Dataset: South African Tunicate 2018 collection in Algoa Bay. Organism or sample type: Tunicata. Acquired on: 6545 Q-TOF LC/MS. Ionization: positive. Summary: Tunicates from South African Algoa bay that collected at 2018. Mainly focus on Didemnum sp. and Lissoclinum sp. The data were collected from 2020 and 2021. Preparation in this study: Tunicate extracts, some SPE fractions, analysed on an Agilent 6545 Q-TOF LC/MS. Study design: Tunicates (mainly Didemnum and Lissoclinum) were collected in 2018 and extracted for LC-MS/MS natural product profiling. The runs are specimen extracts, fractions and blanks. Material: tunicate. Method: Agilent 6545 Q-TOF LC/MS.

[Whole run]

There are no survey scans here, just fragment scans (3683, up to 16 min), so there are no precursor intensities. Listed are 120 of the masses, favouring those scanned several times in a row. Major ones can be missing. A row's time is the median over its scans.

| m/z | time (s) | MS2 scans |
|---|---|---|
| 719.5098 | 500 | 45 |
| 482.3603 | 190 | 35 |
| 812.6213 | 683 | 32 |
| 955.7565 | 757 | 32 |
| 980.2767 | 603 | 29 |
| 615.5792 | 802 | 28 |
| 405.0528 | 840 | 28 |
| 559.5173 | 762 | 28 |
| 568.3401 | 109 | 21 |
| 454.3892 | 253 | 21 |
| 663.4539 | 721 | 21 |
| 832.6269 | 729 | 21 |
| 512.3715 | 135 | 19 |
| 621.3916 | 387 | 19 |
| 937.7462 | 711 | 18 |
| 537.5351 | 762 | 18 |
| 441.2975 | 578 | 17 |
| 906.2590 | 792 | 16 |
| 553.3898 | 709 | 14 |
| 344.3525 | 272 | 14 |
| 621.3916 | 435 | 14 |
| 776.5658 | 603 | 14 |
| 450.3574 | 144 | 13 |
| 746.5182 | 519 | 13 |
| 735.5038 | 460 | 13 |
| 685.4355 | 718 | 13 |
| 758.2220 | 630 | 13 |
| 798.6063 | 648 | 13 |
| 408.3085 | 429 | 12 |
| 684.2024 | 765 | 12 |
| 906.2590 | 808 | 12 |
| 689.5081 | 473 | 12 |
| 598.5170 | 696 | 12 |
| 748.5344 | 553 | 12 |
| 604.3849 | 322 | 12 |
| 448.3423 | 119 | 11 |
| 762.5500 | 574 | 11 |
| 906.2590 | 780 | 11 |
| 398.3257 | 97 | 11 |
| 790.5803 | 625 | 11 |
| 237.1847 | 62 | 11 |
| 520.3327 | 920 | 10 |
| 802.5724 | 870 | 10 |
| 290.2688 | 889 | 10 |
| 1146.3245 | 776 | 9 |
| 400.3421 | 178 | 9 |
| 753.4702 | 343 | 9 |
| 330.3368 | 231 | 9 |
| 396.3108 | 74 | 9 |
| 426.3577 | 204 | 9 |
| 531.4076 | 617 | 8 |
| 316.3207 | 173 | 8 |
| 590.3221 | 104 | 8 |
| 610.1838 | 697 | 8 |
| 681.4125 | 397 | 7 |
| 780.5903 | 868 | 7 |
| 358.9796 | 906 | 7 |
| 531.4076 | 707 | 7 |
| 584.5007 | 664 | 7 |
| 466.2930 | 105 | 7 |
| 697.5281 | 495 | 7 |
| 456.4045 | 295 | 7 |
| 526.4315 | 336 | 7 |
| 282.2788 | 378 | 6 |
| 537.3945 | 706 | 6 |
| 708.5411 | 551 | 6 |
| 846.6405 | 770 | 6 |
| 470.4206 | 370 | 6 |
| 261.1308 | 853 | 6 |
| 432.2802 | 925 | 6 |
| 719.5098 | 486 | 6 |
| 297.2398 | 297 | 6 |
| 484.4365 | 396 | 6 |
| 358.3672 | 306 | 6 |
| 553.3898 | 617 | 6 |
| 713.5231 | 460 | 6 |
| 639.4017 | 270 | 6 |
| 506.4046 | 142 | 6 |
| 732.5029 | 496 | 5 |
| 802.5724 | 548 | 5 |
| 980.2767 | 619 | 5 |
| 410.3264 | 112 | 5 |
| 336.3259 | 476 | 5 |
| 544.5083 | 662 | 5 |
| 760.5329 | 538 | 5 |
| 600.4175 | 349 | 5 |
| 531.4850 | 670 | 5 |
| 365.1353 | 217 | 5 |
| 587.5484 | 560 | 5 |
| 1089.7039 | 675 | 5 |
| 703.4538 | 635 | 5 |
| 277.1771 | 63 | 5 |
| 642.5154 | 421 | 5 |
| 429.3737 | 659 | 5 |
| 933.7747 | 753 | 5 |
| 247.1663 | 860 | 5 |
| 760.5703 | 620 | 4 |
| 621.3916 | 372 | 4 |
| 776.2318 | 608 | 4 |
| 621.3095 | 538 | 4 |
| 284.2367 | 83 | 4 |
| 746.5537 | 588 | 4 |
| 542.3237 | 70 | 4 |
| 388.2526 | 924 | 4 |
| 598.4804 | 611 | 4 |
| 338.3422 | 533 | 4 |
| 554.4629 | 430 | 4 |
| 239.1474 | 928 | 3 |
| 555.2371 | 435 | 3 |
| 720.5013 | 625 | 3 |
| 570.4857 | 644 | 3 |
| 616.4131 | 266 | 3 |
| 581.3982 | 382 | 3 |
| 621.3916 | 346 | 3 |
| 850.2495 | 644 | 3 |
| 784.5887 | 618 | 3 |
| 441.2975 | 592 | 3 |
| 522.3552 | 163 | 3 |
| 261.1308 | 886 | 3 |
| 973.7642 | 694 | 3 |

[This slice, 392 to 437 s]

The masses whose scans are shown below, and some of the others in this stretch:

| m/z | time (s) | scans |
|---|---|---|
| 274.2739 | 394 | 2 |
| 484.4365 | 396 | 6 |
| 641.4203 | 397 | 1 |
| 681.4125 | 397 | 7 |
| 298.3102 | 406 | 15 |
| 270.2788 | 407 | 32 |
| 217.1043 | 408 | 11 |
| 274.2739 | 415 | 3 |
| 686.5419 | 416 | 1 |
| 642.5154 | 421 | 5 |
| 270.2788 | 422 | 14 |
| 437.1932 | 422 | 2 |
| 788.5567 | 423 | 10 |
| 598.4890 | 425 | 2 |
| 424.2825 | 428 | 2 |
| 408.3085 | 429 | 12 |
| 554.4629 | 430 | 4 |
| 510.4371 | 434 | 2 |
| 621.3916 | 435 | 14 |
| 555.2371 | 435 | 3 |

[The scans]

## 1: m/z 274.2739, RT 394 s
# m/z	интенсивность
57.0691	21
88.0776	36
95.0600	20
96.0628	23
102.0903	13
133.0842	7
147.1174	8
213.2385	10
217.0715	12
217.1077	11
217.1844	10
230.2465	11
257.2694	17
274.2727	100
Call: Ion formula C16H36NO2+; adduct and structure open.

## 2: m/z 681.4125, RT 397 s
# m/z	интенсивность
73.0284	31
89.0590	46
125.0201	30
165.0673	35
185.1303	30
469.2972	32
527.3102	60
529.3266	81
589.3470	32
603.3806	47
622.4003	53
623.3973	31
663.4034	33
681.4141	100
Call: [M+Na]+ of C42H58O6, probably Fucoxanthin, CC(=O)OC1CC(C)(C)C(=C=CC(C)=CC=CC(C)=CC=CC=C(C)C=CC=C(C)C(=O)CC23OC2(C)CC(O)CC3(C)C)C(C)(O)C1. Estimated probability 0.76. Likely class: Prenol lipids. A better scan would help confirm this.
Candidates for C42H58O6 [M+Na]+, with the chance of each: Fucoxanthin, CC(=O)OC1CC(C)(C)C(=C=CC(C)=CC=CC(C)=CC=CC=C(C)C=CC=C(C)C(=O)CC23OC2(C)CC(O)CC3(C)C)C(C)(O)C1: 0.76; CC(=O)OC1CC(C)(C)C2(C=CC(C)=CC=CC(C)=CC=CC=C(C)C=CC=C(C)C(=O)CC34OC3(C)CC(O)CC4(C)C)OC2(C)C1: 0.03; other: 0.21
Annotated peaks: 681.4141 precursor; 663.4034 C42H56NaO5+ (H2O lost); 589.3470 C35H50NaO6+ (C7H8 lost); 529.3266 C33H46NaO4+; 527.3102 C33H44NaO4+; 469.2972 C29H41O5+; 125.0201 C4H6NaO3+; 73.0284 C3H5O2+

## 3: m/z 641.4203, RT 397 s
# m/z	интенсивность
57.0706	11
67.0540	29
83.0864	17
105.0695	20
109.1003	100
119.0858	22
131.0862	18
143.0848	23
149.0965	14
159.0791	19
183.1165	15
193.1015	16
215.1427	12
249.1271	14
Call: Ion formula probably C42H57O5+. Estimated probability 0.90.
Annotated peaks: 249.1271 C18H17O+; 215.1427 C15H19O+; 193.1015 C15H13+; 183.1165 C14H15+; 149.0965 C10H13O+; 143.0848 C11H11+; 131.0862 C10H11+; 119.0858 C9H11+; 109.1003 C8H13+; 105.0695 C8H9+; 83.0864 C6H11+; 67.0540 C5H7+; 57.0706 C4H9+

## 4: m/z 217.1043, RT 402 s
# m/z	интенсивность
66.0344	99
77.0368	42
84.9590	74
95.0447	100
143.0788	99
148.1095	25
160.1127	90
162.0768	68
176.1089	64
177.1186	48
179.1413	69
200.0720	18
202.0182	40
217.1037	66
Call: Formula: undetermined. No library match.

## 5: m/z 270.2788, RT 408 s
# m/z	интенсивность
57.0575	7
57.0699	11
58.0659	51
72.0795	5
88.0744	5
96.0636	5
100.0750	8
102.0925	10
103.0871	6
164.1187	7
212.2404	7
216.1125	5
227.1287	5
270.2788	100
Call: Ion formula probably C17H36NO+. Estimated probability 0.81.
Annotated peaks: 270.2788 precursor; 100.0750 C5H10NO+; 58.0659 C3H8N+; 57.0699 C4H9+

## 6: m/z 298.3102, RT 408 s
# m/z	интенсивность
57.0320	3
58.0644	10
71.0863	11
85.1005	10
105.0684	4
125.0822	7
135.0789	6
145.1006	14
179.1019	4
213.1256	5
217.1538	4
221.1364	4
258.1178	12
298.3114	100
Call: Ion formula C19H40NO+; adduct and structure open.

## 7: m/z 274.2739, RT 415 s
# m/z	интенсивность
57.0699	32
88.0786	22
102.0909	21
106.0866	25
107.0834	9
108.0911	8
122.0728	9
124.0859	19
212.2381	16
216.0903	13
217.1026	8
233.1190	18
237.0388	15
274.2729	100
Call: [M+H]+ of C16H35NO2; a weak lead is Lauryldiethanolamine, CCCCCCCCCCCCN(CCO)CCO or something close to it.

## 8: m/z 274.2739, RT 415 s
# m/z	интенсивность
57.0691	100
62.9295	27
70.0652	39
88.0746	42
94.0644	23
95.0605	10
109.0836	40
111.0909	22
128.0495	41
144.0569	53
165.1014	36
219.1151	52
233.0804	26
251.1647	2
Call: C16H36NO2+; most likely C16H35NO2 as [M+H]+. No structure assigned.

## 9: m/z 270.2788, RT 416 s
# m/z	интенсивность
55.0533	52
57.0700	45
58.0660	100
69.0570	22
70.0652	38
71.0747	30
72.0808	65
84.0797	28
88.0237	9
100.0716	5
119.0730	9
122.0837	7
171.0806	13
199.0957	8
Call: Ion formula probably C17H36NO+. A better scan would help confirm this. Estimated probability 0.89.
Annotated peaks: 84.0797 C5H10N+; 72.0808 C4H10N+; 70.0652 C4H8N+; 58.0660 C3H8N+; 57.0700 C4H9+; 55.0533 C4H7+

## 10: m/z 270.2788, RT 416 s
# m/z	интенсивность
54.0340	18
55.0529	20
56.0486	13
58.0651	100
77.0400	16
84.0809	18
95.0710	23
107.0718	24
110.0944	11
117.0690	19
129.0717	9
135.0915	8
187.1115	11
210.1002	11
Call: Ion formula C17H36NO+; adduct and structure open. A better scan would help confirm this. Estimated probability 0.98.
Annotated peaks: 84.0809 C5H10N+; 58.0651 C3H8N+; 56.0486 C3H6N+; 54.0340 C3H4N+

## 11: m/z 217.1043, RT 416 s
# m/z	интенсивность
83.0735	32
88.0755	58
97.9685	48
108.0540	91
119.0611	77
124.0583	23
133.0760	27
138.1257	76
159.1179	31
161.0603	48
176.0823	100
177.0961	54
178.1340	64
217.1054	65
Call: Low-mass fragments fit 133.0760 C8H9N2+, 88.0755 C4H10NO+. Formula: undetermined. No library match.

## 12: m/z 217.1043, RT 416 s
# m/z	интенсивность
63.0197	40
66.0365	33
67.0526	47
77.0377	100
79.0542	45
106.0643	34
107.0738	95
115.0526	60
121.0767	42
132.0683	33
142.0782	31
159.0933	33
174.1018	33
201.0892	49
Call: Low-mass fragments fit 106.0643 C7H8N+, 79.0542 C6H7+, 77.0377 C6H5+. Formula: undetermined. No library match.

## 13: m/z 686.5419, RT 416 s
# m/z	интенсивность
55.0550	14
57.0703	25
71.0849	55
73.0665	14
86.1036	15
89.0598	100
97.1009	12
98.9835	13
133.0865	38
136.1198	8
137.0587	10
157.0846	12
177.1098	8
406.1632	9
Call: [M+NH4]+ of C35H72O11; a weak lead is CCCCCCCCCCCCCCCOCCOCCOCCOCCOCCOCCOCCOCCOCCOCCO or something close to it. Estimated probability 0.50. Likely class: Organooxygen compounds.
Candidates for C35H72O11 [M+NH4]+, with the chance of each: CCCCCCCCCCCCCCCOCCOCCOCCOCCOCCOCCOCCOCCOCCOCCO: 0.38; CCCCCCCCOCCOCCOCCOCCOCCOCCOCCOCCOCCOCCOCCCCCCC: 0.03; other: 0.59
Annotated peaks: 137.0587 C8H9O2+; 133.0865 C6H13O3+; 97.1009 C7H13+; 89.0598 C4H9O2+; 71.0849 C5H11+; 57.0703 C4H9+; 55.0550 C4H7+

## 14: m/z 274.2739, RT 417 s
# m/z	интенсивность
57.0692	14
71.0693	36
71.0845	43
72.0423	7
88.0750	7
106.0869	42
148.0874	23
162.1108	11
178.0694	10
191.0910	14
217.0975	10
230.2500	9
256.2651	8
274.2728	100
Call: C16H36NO2+; most likely C16H35NO2 as [M+H]+. No structure assigned.

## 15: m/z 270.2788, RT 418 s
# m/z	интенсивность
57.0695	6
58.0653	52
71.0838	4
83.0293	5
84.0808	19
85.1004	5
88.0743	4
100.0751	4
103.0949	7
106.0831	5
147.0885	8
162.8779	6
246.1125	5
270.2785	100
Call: C17H36NO+; most likely C17H35NO as [M+H]+. No structure assigned. Estimated probability 0.79.
Annotated peaks: 270.2785 precursor; 100.0751 C5H10NO+; 85.1004 C6H13+; 84.0808 C5H10N+; 58.0653 C3H8N+; 57.0695 C4H9+

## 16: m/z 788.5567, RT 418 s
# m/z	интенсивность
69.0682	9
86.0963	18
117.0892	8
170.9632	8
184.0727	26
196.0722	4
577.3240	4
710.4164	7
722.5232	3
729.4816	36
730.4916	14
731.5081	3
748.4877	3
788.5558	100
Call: C44H80NNaO7P+; most likely C44H80NO7P as [M+Na]+. No structure assigned. Estimated probability 0.74. Likely class: Glycerophospholipids.
Annotated peaks: 788.5558 precursor; 730.4916 C41H72NaO7P+•; 729.4816 C41H71NaO7P+ (C3H9N lost); 577.3240 C30H51NaO7P+; 86.0963 C5H12N+

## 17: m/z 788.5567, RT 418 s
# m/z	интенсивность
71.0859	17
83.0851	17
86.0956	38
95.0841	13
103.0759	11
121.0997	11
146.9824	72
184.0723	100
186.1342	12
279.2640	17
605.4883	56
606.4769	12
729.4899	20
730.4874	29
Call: Ion formula probably C44H80NNaO7P+. Estimated probability 0.57. Likely class: Glycerophospholipids.
Annotated peaks: 730.4874 C41H72NaO7P+•; 146.9824 C2H5NaO4P+; 103.0759 C5H11O2+; 86.0956 C5H12N+; 83.0851 C6H11+; 71.0859 C5H11+

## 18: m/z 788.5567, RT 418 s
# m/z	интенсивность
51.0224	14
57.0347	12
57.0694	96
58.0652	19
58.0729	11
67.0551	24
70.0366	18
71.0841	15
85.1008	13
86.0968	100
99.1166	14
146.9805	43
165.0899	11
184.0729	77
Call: Tentatively the lipid PC O-36:5 (C44H80NO7P, [M+Na]+). Estimated probability 0.53.
Annotated peaks: 165.0899 C10H13O2+; 99.1166 C7H15+; 86.0968 C5H12N+; 85.1008 C6H13+; 67.0551 C5H7+; 58.0652 C3H8N+; 57.0694 C4H9+; 51.0224 C4H3+

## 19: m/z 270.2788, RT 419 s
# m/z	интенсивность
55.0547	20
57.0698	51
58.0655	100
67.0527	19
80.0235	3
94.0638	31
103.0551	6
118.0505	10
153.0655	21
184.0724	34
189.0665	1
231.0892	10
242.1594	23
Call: Low-mass fragments fit 58.0655 C3H8N+, 57.0698 C4H9+, 55.0547 C4H7+. Formula: undetermined. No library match.

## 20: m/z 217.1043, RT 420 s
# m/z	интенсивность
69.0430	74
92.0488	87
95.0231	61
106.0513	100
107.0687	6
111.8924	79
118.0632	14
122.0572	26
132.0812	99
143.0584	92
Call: Low-mass fragments fit 95.0231 C4H3N2O+, 92.0488 C6H6N+. Formula: undetermined. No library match.

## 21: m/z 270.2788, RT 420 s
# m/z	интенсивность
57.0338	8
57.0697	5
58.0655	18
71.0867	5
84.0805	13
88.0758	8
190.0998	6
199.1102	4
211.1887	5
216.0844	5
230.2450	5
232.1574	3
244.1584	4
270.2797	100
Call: C17H36NO+; most likely C17H35NO as [M+H]+. No structure assigned. Estimated probability 0.88.
Candidates for C17H35NO [M+H]+, with the chance of each: 4-tridecylmorpholine, CCCCCCCCCCCCCN1CCOCC1: 0.30; 4-(10-methyldodecyl)morpholine, CCC(C)CCCCCCCCCN1CCOCC1: 0.06; 4-(11-methyldodecyl)morpholine, CC(C)CCCCCCCCCCN1CCOCC1: 0.06; other: 0.58
Annotated peaks: 270.2797 precursor; 88.0758 C4H10NO+; 84.0805 C5H10N+; 58.0655 C3H8N+; 57.0697 C4H9+; 57.0338 C3H5O+

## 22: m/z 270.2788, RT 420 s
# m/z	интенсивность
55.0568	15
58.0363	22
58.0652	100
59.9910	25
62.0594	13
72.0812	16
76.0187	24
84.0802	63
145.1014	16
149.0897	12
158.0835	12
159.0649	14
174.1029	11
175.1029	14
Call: C17H36NO+; most likely C17H35NO as [M+H]+. No structure assigned. Estimated probability 0.73.
Annotated peaks: 84.0802 C5H10N+; 72.0812 C4H10N+; 62.0594 C2H8NO+; 58.0652 C3H8N+

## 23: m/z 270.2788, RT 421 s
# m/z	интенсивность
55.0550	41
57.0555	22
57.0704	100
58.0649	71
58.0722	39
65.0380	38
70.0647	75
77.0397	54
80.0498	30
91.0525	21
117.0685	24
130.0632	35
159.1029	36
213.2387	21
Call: C17H36NO+; most likely C17H35NO as [M+H]+. No structure assigned. Estimated probability 0.88.
Candidates for C17H35NO [M+H]+, with the chance of each: 4-tridecylmorpholine, CCCCCCCCCCCCCN1CCOCC1: 0.46; other: 0.54
Annotated peaks: 70.0647 C4H8N+; 65.0380 C5H5+; 58.0649 C3H8N+; 57.0704 C4H9+; 55.0550 C4H7+

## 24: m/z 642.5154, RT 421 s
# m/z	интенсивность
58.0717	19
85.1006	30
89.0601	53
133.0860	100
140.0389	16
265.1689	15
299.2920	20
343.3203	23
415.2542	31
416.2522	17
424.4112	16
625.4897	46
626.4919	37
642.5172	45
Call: C33H72NO10+; most likely C33H68O10 as [M+NH4]+. No structure assigned. Estimated probability 0.88.
Candidates for C33H68O10 [M+NH4]+, with the chance of each: CCCCCCCCCCCCCCCOCCOCCOCCOCCOCCOCCOCCOCCOCCO: 0.38; CCCCCCCCCCCCCOCC(CC)OCCOCCOCCOCCOCCOCCOCCOCCO: 0.07; other: 0.55
Annotated peaks: 642.5172 precursor; 625.4897 C33H69O10+ (NH3 lost); 415.2542 C18H39O10+; 343.3203 C21H43O3+; 133.0860 C6H13O3+; 89.0601 C4H9O2+; 85.1006 C6H13+

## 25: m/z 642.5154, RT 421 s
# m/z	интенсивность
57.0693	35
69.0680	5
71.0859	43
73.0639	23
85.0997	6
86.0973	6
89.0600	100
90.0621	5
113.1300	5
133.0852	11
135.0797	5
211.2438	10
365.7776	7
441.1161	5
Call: [M+NH4]+ of C33H68O10; a weak lead is CCCCCCCCCCCCCCCOCCOCCOCCOCCOCCOCCOCCOCCOCCO or something close to it. Estimated probability 0.54. Likely class: Organooxygen compounds.
Annotated peaks: 135.0797 C9H11O+; 133.0852 C6H13O3+; 89.0600 C4H9O2+; 73.0639 C4H9O+; 71.0859 C5H11+; 57.0693 C4H9+

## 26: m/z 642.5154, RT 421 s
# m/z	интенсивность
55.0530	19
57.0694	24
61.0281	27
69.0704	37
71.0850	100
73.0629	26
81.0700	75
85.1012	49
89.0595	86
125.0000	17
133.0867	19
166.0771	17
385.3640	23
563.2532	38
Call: Ion formula probably C33H72NO10+. Estimated probability 0.53.
Annotated peaks: 166.0771 C13H10+•; 133.0867 C6H13O3+; 89.0595 C4H9O2+; 85.1012 C6H13+; 81.0700 C6H9+; 71.0850 C5H11+; 69.0704 C5H9+; 61.0281 C2H5O2+; 57.0694 C4H9+

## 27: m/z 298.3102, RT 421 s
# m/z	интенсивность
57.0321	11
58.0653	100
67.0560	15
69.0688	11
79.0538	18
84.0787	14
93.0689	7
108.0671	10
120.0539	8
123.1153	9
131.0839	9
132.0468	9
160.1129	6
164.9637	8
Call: C19H40NO+; most likely C19H39NO as [M+H]+. No structure assigned. Estimated probability 0.80.
Annotated peaks: 93.0689 C7H9+; 79.0538 C6H7+; 69.0688 C5H9+; 58.0653 C3H8N+

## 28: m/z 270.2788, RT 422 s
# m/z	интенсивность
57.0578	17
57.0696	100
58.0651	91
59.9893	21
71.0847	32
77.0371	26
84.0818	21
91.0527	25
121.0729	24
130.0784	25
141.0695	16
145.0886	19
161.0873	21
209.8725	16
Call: Ion formula probably C17H36NO+.

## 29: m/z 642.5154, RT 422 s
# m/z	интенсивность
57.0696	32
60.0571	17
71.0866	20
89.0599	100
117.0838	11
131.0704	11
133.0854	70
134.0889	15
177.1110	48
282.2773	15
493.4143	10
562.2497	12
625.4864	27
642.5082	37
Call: C33H72NO10+; most likely C33H68O10 as [M+NH4]+. No structure assigned. Estimated probability 0.91.
Annotated peaks: 642.5082 precursor; 625.4864 C33H69O10+ (NH3 lost); 493.4143 C30H55NO4+•; 177.1110 C8H17O4+; 133.0854 C6H13O3+; 131.0704 C6H11O3+; 89.0599 C4H9O2+; 57.0696 C4H9+

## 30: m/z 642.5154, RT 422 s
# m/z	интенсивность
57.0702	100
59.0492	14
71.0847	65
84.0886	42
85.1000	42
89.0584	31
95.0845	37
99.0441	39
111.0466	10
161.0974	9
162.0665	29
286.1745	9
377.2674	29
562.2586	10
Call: C33H72NO10+; most likely C33H68O10 as [M+NH4]+. No structure assigned. A better scan would help confirm this. Estimated probability 0.84.
Annotated peaks: 162.0665 C10H10O2+•; 99.0441 C5H7O2+; 71.0847 C5H11+; 59.0492 C3H7O+; 57.0702 C4H9+

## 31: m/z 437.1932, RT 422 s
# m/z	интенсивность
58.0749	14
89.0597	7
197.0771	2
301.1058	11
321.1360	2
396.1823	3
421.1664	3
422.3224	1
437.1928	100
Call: Ion formula probably C24H30NaO6+. A better scan would help confirm this.

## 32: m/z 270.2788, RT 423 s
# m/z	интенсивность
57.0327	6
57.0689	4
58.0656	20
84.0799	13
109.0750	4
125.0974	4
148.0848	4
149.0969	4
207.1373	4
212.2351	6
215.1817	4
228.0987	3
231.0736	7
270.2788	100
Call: Ion formula probably C17H36NO+. Estimated probability 0.78.
Annotated peaks: 270.2788 precursor; 84.0799 C5H10N+; 58.0656 C3H8N+; 57.0689 C4H9+; 57.0327 C3H5O+

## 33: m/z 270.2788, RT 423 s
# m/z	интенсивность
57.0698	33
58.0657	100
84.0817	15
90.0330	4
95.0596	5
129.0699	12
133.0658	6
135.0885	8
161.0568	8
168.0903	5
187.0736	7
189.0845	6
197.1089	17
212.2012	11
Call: C17H36NO+; most likely C17H35NO as [M+H]+. No structure assigned. A better scan would help confirm this. Estimated probability 0.75.
Annotated peaks: 212.2012 C13H26NO+ (C4H10 lost); 84.0817 C5H10N+; 58.0657 C3H8N+; 57.0698 C4H9+

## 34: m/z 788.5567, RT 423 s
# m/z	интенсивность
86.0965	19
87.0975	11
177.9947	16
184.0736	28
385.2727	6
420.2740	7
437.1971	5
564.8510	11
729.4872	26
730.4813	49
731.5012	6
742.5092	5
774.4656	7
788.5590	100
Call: Probably PC O-36:5, C44H80NO7P, as [M+Na]+. Estimated probability 0.74.
Annotated peaks: 788.5590 precursor; 730.4813 C40H70NNaO7P+ (C4H10 lost); 86.0965 C5H12N+

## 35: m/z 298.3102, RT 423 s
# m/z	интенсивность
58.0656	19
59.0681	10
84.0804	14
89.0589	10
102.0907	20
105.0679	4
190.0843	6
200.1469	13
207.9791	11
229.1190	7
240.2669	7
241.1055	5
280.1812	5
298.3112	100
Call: Ion formula C19H40NO+; adduct and structure open.

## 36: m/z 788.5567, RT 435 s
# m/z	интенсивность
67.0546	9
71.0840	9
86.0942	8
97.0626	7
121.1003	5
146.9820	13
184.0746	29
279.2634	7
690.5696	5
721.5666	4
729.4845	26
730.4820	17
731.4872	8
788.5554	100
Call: Ion formula probably C44H80NNaO7P+. Estimated probability 0.74. Likely class: Glycerophospholipids.
Annotated peaks: 788.5554 precursor; 729.4845 C41H71NaO7P+ (C3H9N lost); 146.9820 C2H5NaO4P+; 121.1003 C9H13+; 97.0626 C4H10NaO+; 67.0546 C5H7+

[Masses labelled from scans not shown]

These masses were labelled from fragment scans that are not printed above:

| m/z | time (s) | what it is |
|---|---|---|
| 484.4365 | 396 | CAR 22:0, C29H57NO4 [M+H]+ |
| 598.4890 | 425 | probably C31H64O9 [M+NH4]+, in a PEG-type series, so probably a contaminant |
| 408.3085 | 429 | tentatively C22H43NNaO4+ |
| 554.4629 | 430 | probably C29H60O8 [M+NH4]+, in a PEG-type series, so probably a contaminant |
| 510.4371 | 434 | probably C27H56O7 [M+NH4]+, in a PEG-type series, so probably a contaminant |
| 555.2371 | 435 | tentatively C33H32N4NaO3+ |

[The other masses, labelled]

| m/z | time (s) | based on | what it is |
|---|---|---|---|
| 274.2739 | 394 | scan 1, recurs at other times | probably C16H36NO2+ (perhaps background, or a peak's tail) |
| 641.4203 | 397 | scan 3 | tentatively C42H57O5+ |
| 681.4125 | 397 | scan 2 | likely Fucoxanthin, C42H58O6 [M+Na]+ |
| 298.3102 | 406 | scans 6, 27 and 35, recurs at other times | probably C19H39NO [M+H]+ (perhaps background, or a peak's tail) |
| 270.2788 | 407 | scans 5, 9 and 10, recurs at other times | tentatively C17H36NO+ (perhaps background, or a peak's tail) |
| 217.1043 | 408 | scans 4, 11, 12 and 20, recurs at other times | not assigned (perhaps background, or a peak's tail) |
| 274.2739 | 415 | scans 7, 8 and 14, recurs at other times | tentatively Lauryldiethanolamine or an isomer, C16H35NO2 [M+H]+, usually a lab contaminant (perhaps background, or a peak's tail) |
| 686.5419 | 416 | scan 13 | tentatively CCCCCCCCCCCCCCCOCCOCCOCCOCCOCCOCCOCCOCCOCCOCCO or an isomer, C35H72O11 [M+NH4]+, usually a lab contaminant |
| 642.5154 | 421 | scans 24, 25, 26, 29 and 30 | tentatively CCCCCCCCCCCCCCCOCCOCCOCCOCCOCCOCCOCCOCCOCCO or an isomer, C33H68O10 [M+NH4]+, usually a lab contaminant |
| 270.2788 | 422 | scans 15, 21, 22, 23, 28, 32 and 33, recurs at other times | probably C17H35NO [M+H]+ (perhaps background, or a peak's tail) |
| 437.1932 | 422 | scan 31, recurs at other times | tentatively C24H30NaO6+ (perhaps background, or a peak's tail) |
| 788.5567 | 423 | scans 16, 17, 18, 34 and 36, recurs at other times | likely PC O-36:5, C44H80NO7P [M+Na]+ (perhaps background, or a peak's tail) |
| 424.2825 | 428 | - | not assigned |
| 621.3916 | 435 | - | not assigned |